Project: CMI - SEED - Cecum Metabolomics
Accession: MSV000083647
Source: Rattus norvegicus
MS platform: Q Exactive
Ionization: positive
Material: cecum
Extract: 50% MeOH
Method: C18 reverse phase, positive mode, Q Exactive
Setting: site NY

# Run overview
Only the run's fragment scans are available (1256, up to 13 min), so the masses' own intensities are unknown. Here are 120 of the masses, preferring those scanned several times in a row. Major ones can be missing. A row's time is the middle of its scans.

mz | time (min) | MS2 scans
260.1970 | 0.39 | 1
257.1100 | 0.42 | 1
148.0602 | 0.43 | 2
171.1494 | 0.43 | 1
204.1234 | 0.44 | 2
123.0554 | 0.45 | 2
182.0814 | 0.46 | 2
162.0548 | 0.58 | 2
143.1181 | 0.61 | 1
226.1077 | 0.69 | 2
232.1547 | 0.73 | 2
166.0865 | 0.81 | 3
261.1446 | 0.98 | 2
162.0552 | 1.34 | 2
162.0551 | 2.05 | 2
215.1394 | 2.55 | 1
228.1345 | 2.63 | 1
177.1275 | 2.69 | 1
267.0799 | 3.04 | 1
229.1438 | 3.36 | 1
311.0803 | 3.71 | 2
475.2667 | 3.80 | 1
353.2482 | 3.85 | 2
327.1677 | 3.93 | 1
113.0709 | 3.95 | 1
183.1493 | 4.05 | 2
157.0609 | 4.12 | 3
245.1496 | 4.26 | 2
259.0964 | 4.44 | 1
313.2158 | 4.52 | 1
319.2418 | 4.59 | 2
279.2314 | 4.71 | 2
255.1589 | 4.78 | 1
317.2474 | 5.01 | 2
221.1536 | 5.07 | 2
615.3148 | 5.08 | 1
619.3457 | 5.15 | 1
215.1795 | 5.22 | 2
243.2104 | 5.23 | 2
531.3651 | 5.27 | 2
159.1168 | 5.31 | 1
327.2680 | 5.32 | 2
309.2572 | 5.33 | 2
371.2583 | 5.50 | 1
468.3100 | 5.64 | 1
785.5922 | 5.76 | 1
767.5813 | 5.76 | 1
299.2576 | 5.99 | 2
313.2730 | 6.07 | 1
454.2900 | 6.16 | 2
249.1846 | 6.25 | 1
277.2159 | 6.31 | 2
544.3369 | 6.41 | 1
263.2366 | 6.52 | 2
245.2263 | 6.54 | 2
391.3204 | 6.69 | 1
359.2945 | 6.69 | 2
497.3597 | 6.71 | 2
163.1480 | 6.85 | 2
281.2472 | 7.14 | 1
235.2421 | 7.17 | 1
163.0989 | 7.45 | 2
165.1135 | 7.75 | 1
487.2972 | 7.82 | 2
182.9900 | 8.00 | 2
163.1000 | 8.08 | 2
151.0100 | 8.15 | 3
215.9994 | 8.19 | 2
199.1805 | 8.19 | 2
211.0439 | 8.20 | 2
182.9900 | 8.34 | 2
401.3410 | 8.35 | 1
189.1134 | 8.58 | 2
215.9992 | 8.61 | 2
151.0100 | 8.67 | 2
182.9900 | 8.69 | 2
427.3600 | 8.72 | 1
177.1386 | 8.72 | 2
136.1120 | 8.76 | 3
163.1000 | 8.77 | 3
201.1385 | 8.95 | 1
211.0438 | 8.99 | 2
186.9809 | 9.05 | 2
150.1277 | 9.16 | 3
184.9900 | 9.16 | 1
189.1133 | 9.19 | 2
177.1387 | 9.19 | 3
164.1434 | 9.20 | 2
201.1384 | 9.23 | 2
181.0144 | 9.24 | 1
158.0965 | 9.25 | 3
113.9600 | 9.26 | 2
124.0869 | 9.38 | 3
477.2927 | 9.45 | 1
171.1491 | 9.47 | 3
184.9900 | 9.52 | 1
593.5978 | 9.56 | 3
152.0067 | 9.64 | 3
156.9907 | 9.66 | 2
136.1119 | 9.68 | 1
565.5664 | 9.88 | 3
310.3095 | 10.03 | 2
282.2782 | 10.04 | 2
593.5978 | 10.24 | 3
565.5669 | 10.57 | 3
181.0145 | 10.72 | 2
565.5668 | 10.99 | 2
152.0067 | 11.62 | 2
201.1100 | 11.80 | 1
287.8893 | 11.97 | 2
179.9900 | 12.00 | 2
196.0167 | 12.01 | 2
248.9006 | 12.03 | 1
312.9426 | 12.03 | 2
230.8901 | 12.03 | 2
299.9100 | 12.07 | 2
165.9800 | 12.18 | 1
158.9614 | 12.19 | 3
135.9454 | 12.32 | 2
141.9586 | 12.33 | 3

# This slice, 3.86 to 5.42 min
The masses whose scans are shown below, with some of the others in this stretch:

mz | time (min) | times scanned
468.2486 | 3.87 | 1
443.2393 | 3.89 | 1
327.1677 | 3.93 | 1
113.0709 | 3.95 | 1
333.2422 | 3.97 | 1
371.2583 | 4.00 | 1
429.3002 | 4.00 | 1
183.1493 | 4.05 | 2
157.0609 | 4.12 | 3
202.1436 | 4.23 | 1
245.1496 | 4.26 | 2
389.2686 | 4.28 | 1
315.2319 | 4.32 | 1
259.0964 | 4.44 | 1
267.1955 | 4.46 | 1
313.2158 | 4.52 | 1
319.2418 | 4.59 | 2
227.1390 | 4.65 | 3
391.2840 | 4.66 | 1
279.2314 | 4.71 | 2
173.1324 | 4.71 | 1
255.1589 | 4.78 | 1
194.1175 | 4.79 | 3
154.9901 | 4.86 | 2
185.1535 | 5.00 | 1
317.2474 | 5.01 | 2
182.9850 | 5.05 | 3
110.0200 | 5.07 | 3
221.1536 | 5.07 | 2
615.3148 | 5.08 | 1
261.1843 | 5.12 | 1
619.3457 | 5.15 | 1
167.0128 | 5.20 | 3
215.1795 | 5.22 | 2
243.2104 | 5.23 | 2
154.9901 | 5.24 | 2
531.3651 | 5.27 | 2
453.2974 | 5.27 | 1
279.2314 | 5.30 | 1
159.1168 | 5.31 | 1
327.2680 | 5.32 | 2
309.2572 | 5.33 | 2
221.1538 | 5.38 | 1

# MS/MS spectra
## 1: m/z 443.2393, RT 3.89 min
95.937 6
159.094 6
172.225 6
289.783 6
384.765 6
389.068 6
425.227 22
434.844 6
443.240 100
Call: The ion is C24H36NaO6+. A better scan would help confirm this.

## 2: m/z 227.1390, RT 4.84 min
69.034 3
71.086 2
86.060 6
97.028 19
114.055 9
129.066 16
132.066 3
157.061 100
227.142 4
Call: [M+H]+ of C11H18N2O3, probably pentobarbital, CCCC(C)C1(CC)C(=O)NC(=O)NC1=O.
Fragment ions: 86.060: C4H8NO+; 97.028: C5H5O2+; 114.055: C5H8NO2+; 129.066: C5H9N2O2+; 157.061: C6H9N2O3+ from *C1(CC)C(=O)NC(=O)NC1=O
Chance of each structure for C11H18N2O3 [M+H]+: pentobarbital, CCCC(C)C1(CC)C(=O)NC(=O)NC1=O 74%; none of these 26%

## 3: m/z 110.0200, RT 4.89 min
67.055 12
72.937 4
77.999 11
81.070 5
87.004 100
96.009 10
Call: Reads as inorganic or metal-containing ion. A better scan would help confirm this.

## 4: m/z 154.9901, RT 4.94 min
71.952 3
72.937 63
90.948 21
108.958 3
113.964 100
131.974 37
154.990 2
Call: Reads as inorganic or metal-containing ion.

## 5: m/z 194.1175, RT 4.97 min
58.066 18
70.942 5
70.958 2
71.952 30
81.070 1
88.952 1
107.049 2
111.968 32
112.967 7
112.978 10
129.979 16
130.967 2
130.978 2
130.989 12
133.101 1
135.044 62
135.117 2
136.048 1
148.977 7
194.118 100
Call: C11H16NO2+; most likely C11H16NO2 as [M]+. No structure assigned.

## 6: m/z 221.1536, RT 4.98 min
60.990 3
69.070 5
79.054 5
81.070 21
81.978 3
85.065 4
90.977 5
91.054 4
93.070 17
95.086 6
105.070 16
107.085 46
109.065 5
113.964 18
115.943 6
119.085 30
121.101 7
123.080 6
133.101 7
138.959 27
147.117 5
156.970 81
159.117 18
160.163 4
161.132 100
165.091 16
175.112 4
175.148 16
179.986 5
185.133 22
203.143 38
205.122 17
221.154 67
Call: C14H21O2+; most likely C14H20O2 as [M+H]+. No structure assigned.
Fragment ions: 69.070: C5H9+; 79.054: C6H7+; 81.070: C6H9+; 85.065: C5H9O+; 91.054: C7H7+; 93.070: C7H9+; 95.086: C7H11+; 105.070: C8H9+; 107.085: C8H11+; 109.065: C7H9O+; 119.085: C9H11+; 121.101: C9H13+; 123.080: C8H11O+; 133.101: C10H13+; 147.117: C11H15+; 159.117: C12H15+; 161.132: C12H17+; 165.091: C10H13O2+; 175.148: C13H19+; 185.133: C14H17+; 203.143: C14H19O+; 205.122: C13H17O2+; 221.154: C14H21O2+ (precursor)
Chance of each structure for C14H20O2 [M+H]+: C=C1CCCC2(C)CC3OC(=O)CC3CC12 10%; none of these 90%

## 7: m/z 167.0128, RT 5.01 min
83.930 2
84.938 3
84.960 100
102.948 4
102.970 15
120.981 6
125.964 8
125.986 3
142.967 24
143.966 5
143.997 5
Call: Reads as inorganic or metal-containing ion.

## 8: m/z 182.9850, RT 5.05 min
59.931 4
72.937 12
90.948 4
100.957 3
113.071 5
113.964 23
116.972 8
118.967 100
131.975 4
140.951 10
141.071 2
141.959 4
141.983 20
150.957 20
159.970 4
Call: Reads as inorganic or metal-containing ion.

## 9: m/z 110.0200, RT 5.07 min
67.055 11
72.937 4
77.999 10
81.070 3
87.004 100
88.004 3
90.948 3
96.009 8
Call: Reads as inorganic or metal-containing ion. A better scan would help confirm this.

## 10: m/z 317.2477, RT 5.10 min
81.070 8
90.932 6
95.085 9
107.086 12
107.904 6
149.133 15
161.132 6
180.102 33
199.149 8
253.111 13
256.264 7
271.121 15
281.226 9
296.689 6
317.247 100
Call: C21H33O2+; most likely C21H32O2 as [M+H]+. No structure assigned.

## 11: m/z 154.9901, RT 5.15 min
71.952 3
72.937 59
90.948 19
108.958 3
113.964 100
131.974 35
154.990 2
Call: Reads as inorganic or metal-containing ion.

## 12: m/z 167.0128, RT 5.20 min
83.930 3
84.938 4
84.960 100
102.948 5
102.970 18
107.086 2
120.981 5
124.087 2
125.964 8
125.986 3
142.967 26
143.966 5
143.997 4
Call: Reads as inorganic or metal-containing ion.

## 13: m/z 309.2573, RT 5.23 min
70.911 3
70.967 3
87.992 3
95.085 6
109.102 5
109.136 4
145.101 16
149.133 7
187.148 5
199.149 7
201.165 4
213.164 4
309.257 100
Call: Best ion formula, uncertain: C23H33+.
Fragment ions: 95.085: C7H11+; 109.102: C8H13+; 145.101: C11H13+; 149.133: C11H17+; 187.148: C14H19+; 199.149: C15H19+; 201.165: C15H21+; 213.164: C16H21+; 309.257: C23H33+ (precursor)

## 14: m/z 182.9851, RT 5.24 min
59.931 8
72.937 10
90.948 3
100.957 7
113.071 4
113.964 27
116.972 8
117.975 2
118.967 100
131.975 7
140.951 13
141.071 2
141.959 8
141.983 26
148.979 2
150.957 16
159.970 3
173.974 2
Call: Reads as inorganic or metal-containing ion.

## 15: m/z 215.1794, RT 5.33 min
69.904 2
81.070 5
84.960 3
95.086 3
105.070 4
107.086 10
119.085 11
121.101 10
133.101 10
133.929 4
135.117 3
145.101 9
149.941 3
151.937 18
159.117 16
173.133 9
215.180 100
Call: The ion is C16H23+.
Fragment ions: 81.070: C6H9+; 95.086: C7H11+; 105.070: C8H9+; 107.086: C8H11+; 119.085: C9H11+; 121.101: C9H13+; 133.101: C10H13+; 135.117: C10H15+; 145.101: C11H13+; 159.117: C12H15+; 173.133: C13H17+; 215.180: C16H23+ (precursor)

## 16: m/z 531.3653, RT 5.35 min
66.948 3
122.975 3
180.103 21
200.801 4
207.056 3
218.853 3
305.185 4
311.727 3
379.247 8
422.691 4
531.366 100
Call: Best ion formula, uncertain: C30H52NaO6+. A better scan would help confirm this.

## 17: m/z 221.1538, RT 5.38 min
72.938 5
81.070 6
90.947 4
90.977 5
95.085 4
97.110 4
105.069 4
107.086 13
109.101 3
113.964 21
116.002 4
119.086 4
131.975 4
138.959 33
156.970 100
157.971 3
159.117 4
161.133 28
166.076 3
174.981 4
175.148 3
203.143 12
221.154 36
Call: The ion is C14H21O2+. A better scan would help confirm this. Much of the strong signal is not assigned to this ion.

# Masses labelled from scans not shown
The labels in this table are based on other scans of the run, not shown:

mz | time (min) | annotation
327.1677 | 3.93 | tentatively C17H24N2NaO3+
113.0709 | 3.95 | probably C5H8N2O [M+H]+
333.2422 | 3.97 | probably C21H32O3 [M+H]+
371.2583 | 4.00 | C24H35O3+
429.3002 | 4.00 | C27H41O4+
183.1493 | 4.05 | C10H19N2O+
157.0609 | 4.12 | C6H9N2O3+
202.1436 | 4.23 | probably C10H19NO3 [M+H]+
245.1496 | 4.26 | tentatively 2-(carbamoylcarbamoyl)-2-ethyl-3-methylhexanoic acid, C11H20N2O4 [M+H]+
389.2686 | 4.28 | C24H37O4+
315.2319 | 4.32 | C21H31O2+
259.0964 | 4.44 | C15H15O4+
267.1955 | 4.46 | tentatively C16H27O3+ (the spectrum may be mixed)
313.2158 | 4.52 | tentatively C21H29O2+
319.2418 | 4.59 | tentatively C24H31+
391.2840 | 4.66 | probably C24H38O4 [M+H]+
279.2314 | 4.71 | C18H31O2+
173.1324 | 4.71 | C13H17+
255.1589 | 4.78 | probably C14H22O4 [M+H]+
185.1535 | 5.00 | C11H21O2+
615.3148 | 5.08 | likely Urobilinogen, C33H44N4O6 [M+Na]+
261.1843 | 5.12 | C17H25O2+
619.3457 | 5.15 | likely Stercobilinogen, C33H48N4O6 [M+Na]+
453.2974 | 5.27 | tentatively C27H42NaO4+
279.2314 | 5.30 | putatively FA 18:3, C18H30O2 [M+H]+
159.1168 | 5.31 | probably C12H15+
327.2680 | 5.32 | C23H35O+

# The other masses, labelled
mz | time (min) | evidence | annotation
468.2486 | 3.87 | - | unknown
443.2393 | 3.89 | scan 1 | probably C24H36NaO6+
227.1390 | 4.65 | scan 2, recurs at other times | likely pentobarbital, C11H18N2O3 [M+H]+ (perhaps background, or a peak's tail)
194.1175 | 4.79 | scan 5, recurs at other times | probably C11H16NO2 [M]+ (perhaps background, or a peak's tail)
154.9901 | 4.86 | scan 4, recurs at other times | probably an inorganic or metal-containing ion (perhaps background, or a peak's tail)
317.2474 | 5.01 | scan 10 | probably C21H32O2 [M+H]+
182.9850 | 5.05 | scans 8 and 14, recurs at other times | probably an inorganic or metal-containing ion (perhaps background, or a peak's tail)
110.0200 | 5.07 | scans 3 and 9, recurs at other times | probably an inorganic or metal-containing ion (perhaps background, or a peak's tail)
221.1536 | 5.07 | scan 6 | probably C14H20O2 [M+H]+
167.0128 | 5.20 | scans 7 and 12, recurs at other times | probably an inorganic or metal-containing ion (perhaps background, or a peak's tail)
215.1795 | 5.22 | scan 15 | C16H23+
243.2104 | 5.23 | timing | probably [M+H-2H2O]+ of the molecule that gives 279.2314 (putatively FA 18:3)
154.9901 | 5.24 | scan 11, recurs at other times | probably an inorganic or metal-containing ion (perhaps background, or a peak's tail)
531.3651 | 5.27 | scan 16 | tentatively C30H52NaO6+
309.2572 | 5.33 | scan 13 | tentatively C23H33+
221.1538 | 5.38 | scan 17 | probably C14H21O2+ (the spectrum may be mixed)

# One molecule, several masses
- At 5.30 min, 2 masses probably come from one molecule, putatively FA 18:3 (C18H30O2): 279.2314 [M+H]+ and 243.2104 [M+H-2H2O]+.